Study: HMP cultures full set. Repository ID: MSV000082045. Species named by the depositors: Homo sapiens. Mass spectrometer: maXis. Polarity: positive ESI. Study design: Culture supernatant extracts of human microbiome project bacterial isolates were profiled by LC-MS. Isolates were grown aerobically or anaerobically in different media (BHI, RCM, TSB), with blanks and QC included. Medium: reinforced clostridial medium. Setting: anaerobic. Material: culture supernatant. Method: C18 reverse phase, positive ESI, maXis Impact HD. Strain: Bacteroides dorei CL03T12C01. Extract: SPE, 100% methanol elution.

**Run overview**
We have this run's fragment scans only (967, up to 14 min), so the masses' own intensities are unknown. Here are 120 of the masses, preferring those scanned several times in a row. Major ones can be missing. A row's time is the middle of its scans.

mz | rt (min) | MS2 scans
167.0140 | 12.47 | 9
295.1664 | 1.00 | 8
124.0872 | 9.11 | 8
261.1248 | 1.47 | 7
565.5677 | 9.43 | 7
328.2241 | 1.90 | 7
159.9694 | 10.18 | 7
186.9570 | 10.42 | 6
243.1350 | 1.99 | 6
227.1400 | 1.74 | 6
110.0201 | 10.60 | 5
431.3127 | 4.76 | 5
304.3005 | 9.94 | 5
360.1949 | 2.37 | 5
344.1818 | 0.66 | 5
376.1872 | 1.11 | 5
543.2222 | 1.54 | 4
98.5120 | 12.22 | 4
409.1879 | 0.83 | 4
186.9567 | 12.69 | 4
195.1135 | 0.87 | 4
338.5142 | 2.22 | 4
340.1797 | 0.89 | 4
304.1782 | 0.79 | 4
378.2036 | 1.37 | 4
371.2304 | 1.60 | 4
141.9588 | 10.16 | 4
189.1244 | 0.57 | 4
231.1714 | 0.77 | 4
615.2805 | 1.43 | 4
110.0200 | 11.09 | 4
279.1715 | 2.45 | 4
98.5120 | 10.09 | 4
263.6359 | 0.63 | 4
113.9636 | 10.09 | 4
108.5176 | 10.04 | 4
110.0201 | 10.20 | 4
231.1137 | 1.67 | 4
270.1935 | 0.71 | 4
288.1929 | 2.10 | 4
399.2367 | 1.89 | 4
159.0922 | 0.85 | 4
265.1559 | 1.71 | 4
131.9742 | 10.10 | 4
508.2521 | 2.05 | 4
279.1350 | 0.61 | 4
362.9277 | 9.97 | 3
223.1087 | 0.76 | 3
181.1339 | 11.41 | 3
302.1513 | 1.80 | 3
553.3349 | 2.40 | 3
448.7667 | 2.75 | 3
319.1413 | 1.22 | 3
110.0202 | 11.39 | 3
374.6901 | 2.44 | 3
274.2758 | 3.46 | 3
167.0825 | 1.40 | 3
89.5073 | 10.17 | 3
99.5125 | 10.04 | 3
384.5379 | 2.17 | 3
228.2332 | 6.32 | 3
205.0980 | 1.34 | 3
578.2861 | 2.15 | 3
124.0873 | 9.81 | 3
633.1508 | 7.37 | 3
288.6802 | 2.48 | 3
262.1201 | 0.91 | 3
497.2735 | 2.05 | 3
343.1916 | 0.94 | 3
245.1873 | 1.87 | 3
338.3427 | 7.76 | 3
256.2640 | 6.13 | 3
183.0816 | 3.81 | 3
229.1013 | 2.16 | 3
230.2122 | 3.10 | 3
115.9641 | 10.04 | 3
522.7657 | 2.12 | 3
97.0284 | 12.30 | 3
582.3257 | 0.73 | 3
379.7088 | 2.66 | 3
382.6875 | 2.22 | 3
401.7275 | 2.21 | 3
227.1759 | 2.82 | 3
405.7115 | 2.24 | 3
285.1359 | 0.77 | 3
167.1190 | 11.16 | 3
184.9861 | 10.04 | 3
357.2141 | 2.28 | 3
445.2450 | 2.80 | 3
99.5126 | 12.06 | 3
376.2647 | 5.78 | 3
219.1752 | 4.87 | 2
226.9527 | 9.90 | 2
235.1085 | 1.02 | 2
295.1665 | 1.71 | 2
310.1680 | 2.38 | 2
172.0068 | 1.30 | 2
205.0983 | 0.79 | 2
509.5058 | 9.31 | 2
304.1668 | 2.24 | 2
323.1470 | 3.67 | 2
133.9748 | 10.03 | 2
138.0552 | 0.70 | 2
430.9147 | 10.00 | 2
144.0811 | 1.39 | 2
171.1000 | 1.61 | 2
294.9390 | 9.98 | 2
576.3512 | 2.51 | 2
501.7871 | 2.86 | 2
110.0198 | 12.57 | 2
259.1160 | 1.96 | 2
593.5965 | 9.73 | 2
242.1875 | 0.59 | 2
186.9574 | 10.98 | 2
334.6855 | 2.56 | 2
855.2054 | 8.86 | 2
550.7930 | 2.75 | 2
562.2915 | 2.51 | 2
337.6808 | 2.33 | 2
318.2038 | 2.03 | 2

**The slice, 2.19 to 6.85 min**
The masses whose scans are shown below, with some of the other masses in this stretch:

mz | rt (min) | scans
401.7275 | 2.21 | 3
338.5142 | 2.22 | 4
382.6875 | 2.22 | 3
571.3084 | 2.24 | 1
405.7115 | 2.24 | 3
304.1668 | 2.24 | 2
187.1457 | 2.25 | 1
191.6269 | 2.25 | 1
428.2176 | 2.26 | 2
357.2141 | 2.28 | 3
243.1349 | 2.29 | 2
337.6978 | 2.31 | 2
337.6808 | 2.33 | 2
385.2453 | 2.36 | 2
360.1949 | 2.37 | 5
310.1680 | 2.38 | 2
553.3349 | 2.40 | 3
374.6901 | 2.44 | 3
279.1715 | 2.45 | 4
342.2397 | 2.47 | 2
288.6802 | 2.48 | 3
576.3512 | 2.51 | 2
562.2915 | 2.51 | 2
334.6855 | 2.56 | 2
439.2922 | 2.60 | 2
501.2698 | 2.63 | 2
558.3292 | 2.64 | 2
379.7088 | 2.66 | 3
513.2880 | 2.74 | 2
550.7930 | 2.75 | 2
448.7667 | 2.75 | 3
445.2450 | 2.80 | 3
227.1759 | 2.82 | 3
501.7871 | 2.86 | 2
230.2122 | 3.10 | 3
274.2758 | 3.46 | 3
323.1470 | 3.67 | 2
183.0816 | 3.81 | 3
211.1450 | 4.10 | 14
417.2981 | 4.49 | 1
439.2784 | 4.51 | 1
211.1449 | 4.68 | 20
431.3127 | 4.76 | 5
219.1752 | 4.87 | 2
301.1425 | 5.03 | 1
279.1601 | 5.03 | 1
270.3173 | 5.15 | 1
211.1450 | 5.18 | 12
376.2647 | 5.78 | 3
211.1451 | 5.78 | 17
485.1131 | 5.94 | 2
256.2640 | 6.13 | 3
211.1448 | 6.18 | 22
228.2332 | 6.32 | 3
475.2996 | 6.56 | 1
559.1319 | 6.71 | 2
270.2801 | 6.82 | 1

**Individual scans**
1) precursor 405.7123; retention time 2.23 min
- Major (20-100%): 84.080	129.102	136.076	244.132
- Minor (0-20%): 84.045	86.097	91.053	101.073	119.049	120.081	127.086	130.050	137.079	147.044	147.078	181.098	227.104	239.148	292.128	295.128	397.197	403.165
By mass alone: 130.050 C5H8NO3+, 120.081 C8H10N+, 86.097 C5H12N+, 84.080 C5H10N+, 84.045 C4H6NO+. Formula: undetermined. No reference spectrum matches.

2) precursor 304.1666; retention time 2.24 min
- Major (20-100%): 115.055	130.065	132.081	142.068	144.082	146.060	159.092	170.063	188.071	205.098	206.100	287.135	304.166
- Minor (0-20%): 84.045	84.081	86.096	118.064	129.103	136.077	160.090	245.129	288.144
[M+H]+ of C16H21N3O3; a weak lead is tryptophylvaline, CC(C)C(NC(=O)C(N)Cc1c[nH]c2ccccc12)C(=O)O or something close to it.
Fragment ions: 304.166 = C16H22N3O3+ precursor | 245.129 = C14H17N2O2+ loss of C2H5NO | 205.098 = C11H13N2O2+ loss of C5H9NO | 188.071 = C11H10NO2+ | 159.092 = C10H11N2+ | 146.060 = C9H8NO+ | 144.082 = C10H10N+ | 136.077 = C8H10NO+ | 132.081 = C9H10N+ | 130.065 = C9H8N+ | 129.103 = C6H13N2O+ | 118.064 = C8H8N+ | 115.055 = C9H7+ | 86.096 = C5H12N+ | 84.081 = C5H10N+ | 84.045 = C4H6NO+

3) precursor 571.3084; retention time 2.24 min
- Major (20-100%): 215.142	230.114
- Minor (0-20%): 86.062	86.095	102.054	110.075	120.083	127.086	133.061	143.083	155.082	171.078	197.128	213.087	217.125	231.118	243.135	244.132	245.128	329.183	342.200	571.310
[M+H]+ of C25H42N6O9; a weak lead is CCC(C)C(NC(=O)C(N)CCC(=O)O)C(=O)NC(C(=O)N1CCCC1C(=O)NC(CC(N)=O)C(=O)O)C(C)C or something close to it.
Chance of each structure for C25H42N6O9 [M+H]+: CCC(C)C(NC(=O)C(N)CCC(=O)O)C(=O)NC(C(=O)N1CCCC1C(=O)NC(CC(N)=O)C(=O)O)C(C)C (13%) | none of these (87%)
Fragment ions: 571.310 = C25H43N6O9+ precursor | 230.114 = C9H16N3O4+ | 215.142 = C13H17N3+• | 155.082 = C7H11N2O2+ | 133.061 = C4H9N2O3+ | 86.095 = C5H12N+

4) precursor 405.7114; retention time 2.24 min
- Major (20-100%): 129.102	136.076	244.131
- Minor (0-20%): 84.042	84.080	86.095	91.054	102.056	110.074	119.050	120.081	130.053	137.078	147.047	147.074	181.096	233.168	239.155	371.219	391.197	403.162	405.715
By mass alone: 120.081 C8H10N+, 102.056 C4H8NO2+, 91.054 C7H7+, 84.080 C5H10N+. Formula: undetermined. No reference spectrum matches.

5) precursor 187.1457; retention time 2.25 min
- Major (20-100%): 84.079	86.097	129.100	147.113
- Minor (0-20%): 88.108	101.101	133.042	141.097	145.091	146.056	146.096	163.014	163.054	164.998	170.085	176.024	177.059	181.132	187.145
By mass alone: 86.097 C5H12N+. Formula: undetermined. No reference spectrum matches.

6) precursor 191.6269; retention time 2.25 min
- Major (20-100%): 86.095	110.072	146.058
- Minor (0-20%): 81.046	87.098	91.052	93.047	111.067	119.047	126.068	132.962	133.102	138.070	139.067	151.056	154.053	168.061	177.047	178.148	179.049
Formula: undetermined. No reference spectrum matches.

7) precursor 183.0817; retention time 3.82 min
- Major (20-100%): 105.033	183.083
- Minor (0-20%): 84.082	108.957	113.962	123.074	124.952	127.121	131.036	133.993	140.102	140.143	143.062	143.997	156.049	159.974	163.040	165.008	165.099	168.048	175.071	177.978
Tentative formulas, best first: C13H11O+, score 0.36. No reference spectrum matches.

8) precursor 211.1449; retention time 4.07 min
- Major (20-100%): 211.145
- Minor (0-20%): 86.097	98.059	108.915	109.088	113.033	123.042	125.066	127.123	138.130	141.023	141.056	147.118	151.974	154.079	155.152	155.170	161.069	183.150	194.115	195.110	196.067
C11H19N2O2+; most likely C11H18N2O2 as [M+H]+. No structure assigned. Likely class: Carboxylic acids and derivatives.
Chance of each structure for C11H18N2O2 [M+H]+: CCCCC1NC(=O)C2CCCN2C1=O (10%) | Cyclo(proline-leucine), CC(C)CC1NC(=O)C2CCCN2C1=O (9%) | none of these (81%)
Fragment ions: 211.145 = C11H19N2O2+ precursor | 183.150 = C10H19N2O+ loss of CO | 127.123 = C7H15N2+ loss of C4H4O2 | 98.059 = C5H8NO+ | 86.097 = C5H12N+

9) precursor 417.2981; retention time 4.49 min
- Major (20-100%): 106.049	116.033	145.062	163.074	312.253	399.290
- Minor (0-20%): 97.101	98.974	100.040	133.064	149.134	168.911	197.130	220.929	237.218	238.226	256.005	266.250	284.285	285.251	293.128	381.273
C21H41N2O6+; most likely C21H40N2O6 as [M+H]+. No structure assigned. This scan alone may not settle the call.
Chance of each structure for C21H40N2O6 [M+H]+: CCCCCCCCCCCCCC(O)CC(=O)NCC(=O)NC(CO)C(=O)O (in silico) (10%) | CC(C)CCCCCCCCCCC(O)CC(=O)NCC(=O)NC(CO)C(=O)O (in silico) (4%) | none of these (86%)
Fragment ions: 381.273 = C21H37N2O4+ loss of 2 H2O | 312.253 = C18H34NO3+ | 266.250 = C17H32NO+ | 197.130 = C10H17N2O2+ | 133.064 = C9H9O+ | 116.033 = C4H6NO3+ | 106.049 = C3H8NO3+ | 100.040 = C4H6NO2+ | 97.101 = C7H13+

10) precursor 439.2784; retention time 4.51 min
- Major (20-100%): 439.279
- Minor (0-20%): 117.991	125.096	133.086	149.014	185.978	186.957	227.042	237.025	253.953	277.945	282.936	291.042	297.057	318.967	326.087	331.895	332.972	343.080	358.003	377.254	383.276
Appears at about the same time as scan 9, and together they fit one molecule, C21H40N2O6, as [M+H]+ there and [M+Na]+ here. That would make the ion C21H40N2NaO6+.

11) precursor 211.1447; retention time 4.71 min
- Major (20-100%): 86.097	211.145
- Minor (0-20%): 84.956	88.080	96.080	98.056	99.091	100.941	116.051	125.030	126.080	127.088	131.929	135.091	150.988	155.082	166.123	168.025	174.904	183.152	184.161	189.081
C11H19N2O2+; most likely C11H18N2O2 as [M+H]+. No structure assigned.
Fragment ions: 211.145 = C11H19N2O2+ precursor | 166.123 = C10H16NO+ loss of CH3NO | 155.082 = C7H11N2O2+ loss of C4H8 | 135.091 = C8H11N2+ loss of C3H8O2 | 99.091 = C5H11N2+ | 96.080 = C6H10N+ | 86.097 = C5H12N+

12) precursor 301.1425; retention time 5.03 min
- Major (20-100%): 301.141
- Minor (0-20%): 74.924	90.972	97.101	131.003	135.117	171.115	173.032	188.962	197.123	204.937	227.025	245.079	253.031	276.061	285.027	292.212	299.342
Tentative composition C16H22NaO4+. This scan alone may not settle the call.

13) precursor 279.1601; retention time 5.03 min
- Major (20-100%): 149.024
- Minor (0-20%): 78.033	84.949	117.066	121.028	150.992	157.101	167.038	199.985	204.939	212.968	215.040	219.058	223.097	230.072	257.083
[M+H]+ of C16H22O4; a weak lead is Diisobutyl phthalate, CC(C)COC(=O)c1ccccc1C(=O)OCC(C)C or something close to it.
Chance of each structure for C16H22O4 [M+H]+: Diisobutyl phthalate, CC(C)COC(=O)c1ccccc1C(=O)OCC(C)C (14%) | Dibutyl terephthalate, CCCCOC(=O)c1ccc(C(=O)OCCCC)cc1 (5%) | none of these (81%)
Fragment ions: 223.097 = C12H15O4+ loss of C4H8 | 157.101 = C12H13+ | 149.024 = C8H5O3+ | 121.028 = C7H5O2+

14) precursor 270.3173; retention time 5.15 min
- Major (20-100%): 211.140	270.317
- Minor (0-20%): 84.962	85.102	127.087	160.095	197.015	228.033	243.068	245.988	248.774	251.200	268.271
Tentative composition C18H40N+. This scan alone may not settle the call.

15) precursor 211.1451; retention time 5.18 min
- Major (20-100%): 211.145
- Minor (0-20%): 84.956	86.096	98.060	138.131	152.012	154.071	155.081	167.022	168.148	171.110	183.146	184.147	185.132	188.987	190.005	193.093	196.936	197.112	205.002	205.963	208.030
[M+H]+ of C11H18N2O2; a weak lead is Cyclo(proline-leucine), CC(C)CC1NC(=O)C2CCCN2C1=O or something close to it.

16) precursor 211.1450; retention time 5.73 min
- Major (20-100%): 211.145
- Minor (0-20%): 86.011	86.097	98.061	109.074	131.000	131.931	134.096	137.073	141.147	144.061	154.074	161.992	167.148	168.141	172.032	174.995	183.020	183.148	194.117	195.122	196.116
C11H19N2O2+; most likely C11H18N2O2 as [M+H]+. No structure assigned.

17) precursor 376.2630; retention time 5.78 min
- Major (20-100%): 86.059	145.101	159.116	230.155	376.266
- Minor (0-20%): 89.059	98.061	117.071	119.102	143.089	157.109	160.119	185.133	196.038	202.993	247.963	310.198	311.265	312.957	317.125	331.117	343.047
C26H34NO+; most likely C26H33NO as [M+H]+. No structure assigned. This scan alone may not settle the call.
Fragment ions: 376.266 = C26H34NO+ precursor | 230.155 = C15H20NO+ | 185.133 = C14H17+ | 159.116 = C12H15+ | 145.101 = C11H13+ | 117.071 = C9H9+ | 98.061 = C5H8NO+ | 86.059 = C4H8NO+

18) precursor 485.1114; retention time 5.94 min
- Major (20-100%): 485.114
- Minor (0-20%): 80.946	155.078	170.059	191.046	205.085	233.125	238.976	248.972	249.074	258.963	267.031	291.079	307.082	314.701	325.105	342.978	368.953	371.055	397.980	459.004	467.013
Tentative composition C23H21F3N2NaO3S+. This ion alone may not settle the call.

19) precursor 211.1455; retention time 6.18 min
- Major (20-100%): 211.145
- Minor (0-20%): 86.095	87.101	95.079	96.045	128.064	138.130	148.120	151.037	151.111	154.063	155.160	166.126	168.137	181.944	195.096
Ion formula C11H19N2O2+; adduct and structure open. This scan alone may not settle the call.

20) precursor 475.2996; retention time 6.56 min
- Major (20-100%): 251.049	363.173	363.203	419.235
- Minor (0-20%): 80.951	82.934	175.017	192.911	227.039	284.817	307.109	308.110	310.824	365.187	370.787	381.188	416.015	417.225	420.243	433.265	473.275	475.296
[M+H]+ of C28H43O4P; best candidate, uncertain: bis(2,4-ditert-butylphenyl) hydrogen phosphate, CC(C)(C)c1ccc(OP(=O)(O)Oc2ccc(C(C)(C)C)cc2C(C)(C)C)c(C(C)(C)C)c1. This scan alone may not settle the call.
Chance of each structure for C28H43O4P [M+H]+: bis(2,4-ditert-butylphenyl) hydrogen phosphate, CC(C)(C)c1ccc(OP(=O)(O)Oc2ccc(C(C)(C)C)cc2C(C)(C)C)c(C(C)(C)C)c1 (52%) | bis(3,5-ditert-butylphenyl) hydrogen phosphate, CC(C)(C)c1cc(OP(=O)(O)Oc2cc(C(C)(C)C)cc(C(C)(C)C)c2)cc(C(C)(C)C)c1 (3%) | none of these (45%)
Fragment ions: 475.296 = C28H44O4P+ precursor | 420.243 = C24H37O4P+• | 419.235 = C24H36O4P+ loss of C4H8 | 365.187 = C20H30O4P+ | 363.173 = C20H28O4P+ | 307.109 = C16H20O4P+

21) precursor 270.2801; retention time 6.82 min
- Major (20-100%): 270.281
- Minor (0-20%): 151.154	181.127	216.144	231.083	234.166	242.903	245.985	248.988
Tentative composition C17H36NO+. This scan alone may not settle the call.

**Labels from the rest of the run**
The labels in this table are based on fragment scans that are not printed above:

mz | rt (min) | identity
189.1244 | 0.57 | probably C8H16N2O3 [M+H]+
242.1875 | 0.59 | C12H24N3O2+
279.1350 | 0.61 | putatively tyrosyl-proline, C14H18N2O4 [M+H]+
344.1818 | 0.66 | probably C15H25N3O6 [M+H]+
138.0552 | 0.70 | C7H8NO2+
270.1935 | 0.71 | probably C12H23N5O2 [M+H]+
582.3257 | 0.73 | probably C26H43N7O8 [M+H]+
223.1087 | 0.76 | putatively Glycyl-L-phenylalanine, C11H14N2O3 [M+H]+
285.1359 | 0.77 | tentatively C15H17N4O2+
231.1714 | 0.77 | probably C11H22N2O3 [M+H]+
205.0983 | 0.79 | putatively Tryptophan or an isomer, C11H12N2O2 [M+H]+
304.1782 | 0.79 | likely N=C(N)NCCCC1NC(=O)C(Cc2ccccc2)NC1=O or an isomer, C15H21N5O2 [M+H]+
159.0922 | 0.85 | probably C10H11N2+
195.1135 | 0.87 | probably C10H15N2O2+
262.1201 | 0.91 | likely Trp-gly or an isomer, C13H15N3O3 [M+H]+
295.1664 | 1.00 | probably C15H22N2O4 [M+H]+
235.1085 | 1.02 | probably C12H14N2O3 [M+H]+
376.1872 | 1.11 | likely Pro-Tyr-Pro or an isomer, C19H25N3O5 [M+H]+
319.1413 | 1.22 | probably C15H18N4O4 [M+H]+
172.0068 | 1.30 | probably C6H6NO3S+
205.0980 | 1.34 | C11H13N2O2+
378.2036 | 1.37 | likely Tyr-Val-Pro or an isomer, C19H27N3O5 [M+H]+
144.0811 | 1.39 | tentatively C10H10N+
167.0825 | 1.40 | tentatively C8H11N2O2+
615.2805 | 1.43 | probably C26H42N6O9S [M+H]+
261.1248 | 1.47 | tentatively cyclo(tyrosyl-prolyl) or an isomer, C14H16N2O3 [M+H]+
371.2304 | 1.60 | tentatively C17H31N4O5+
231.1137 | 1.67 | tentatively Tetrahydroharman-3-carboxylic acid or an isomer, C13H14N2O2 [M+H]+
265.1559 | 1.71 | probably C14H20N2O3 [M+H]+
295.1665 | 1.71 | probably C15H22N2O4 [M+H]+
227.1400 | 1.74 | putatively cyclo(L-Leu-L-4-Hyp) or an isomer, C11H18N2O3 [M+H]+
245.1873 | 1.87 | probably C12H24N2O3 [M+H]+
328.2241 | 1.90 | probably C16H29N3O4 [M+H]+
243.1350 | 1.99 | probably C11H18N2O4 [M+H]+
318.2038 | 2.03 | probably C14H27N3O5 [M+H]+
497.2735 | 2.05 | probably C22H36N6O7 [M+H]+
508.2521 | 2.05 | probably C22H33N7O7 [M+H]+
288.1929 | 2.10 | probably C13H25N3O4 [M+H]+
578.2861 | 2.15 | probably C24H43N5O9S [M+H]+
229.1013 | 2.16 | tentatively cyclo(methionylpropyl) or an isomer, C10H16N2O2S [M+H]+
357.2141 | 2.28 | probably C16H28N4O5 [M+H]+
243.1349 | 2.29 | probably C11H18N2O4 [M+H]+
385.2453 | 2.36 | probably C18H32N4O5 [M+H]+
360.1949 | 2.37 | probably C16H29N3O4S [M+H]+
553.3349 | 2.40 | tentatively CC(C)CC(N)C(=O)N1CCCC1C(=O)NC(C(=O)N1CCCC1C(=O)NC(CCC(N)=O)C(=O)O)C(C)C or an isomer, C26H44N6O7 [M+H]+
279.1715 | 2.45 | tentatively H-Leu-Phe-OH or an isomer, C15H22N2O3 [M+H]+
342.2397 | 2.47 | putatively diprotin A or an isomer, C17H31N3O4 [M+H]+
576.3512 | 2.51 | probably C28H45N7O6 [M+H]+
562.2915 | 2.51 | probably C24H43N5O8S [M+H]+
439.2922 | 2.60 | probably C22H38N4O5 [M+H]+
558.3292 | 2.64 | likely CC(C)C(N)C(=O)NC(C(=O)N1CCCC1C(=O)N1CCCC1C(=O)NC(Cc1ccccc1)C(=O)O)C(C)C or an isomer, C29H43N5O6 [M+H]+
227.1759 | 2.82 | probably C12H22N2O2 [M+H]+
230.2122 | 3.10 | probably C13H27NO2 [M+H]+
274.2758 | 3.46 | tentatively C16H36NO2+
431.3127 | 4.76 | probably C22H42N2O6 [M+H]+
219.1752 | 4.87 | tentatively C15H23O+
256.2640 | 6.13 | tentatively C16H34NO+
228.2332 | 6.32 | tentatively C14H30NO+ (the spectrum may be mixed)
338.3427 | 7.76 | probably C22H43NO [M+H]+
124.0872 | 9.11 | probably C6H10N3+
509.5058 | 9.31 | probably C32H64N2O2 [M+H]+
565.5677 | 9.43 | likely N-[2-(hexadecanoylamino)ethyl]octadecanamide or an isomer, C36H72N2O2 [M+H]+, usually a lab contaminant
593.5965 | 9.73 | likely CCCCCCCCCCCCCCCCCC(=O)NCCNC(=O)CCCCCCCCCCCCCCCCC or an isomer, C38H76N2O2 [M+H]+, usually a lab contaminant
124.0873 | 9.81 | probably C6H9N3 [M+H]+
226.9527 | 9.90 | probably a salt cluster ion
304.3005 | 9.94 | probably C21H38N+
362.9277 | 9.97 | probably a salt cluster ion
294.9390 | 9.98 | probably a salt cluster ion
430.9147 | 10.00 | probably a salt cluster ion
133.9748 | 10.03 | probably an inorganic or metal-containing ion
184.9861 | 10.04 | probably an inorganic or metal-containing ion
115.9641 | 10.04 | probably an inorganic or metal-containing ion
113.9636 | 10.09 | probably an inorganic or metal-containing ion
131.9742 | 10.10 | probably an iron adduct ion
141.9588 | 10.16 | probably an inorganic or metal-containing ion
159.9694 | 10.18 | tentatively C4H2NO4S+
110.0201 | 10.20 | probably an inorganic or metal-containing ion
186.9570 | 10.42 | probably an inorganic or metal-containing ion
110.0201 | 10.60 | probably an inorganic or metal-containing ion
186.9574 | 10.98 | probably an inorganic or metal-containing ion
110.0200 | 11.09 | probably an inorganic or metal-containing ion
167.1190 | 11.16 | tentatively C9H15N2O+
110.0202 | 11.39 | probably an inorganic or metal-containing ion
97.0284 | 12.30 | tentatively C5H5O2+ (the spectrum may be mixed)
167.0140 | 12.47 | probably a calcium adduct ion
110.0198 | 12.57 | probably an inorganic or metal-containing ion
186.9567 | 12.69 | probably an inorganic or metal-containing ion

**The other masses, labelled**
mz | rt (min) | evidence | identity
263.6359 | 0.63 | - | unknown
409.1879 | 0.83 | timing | probably [2M+H]+ of the molecule that gives 205.0983 (putatively Tryptophan or an isomer)
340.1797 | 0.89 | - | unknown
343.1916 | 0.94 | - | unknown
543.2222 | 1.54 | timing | probably [2M+Na]+ of the molecule that gives 261.1248 (tentatively cyclo(tyrosyl-prolyl) or an isomer)
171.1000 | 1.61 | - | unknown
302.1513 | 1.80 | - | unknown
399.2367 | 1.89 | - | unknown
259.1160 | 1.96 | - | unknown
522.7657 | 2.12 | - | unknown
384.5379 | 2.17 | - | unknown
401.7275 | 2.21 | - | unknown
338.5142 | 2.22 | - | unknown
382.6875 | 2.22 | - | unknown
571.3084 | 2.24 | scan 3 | tentatively CCC(C)C(NC(=O)C(N)CCC(=O)O)C(=O)NC(C(=O)N1CCCC1C(=O)NC(CC(N)=O)C(=O)O)C(C)C or an isomer, C25H42N6O9 [M+H]+
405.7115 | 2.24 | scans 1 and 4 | unknown
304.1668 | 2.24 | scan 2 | tentatively tryptophylvaline or an isomer, C16H21N3O3 [M+H]+
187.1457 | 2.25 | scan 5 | unknown
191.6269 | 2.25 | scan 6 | unknown
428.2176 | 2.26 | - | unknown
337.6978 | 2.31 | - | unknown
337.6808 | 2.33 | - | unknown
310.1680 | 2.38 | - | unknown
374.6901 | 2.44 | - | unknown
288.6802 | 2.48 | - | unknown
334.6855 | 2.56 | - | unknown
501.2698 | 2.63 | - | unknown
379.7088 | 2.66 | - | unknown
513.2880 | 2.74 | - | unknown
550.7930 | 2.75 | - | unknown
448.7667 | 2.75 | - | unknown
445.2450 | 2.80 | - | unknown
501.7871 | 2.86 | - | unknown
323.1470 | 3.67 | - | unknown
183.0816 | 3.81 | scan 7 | unknown
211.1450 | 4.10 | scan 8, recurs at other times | probably C11H18N2O2 [M+H]+ (perhaps background, or a peak's tail)
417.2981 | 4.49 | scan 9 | probably C21H40N2O6 [M+H]+
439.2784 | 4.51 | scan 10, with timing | probably [M+Na]+ of the molecule that gives 417.2981 (C21H40N2O6)
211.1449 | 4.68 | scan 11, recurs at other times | probably C11H18N2O2 [M+H]+ (perhaps background, or a peak's tail)
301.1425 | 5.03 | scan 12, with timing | probably [M+Na]+ of the molecule that gives 279.1601 (tentatively Diisobutyl phthalate or an isomer), usually a lab contaminant
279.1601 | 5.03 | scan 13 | tentatively Diisobutyl phthalate or an isomer, C16H22O4 [M+H]+, usually a lab contaminant
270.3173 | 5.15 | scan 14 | tentatively C18H40N+
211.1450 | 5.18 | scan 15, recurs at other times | tentatively Cyclo(proline-leucine) or an isomer, C11H18N2O2 [M+H]+ (perhaps background, or a peak's tail)
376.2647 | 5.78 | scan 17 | probably C26H33NO [M+H]+
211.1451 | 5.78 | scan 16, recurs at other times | probably C11H18N2O2 [M+H]+ (perhaps background, or a peak's tail)
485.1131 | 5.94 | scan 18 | tentatively C23H21F3N2NaO3S+
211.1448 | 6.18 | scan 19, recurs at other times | probably C11H19N2O2+ (perhaps background, or a peak's tail)
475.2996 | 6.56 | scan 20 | tentatively bis(2,4-ditert-butylphenyl) hydrogen phosphate, C28H43O4P [M+H]+, usually a lab contaminant
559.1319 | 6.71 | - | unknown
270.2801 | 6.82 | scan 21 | tentatively C17H36NO+
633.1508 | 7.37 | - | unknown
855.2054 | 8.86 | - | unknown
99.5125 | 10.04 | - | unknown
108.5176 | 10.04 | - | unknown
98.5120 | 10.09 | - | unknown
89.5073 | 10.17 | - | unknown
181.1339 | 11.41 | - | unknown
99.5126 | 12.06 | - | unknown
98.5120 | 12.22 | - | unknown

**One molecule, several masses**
- At 0.79 min, 2 masses probably come from one molecule, putatively Tryptophan or an isomer (C11H12N2O2): 205.0983 [M+H]+ and 409.1879 [2M+H]+.
- At 1.47 min, 2 masses probably come from one molecule, tentatively cyclo(tyrosyl-prolyl) or an isomer (C14H16N2O3): 261.1248 [M+H]+ and 543.2222 [2M+Na]+.
- At 4.49 min, 2 masses probably come from one molecule, C21H40N2O6: 417.2981 [M+H]+ and 439.2784 [M+Na]+.
- At 5.03 min, 2 masses probably come from one molecule, tentatively Diisobutyl phthalate or an isomer (C16H22O4), usually a lab contaminant: 279.1601 [M+H]+ and 301.1425 [M+Na]+.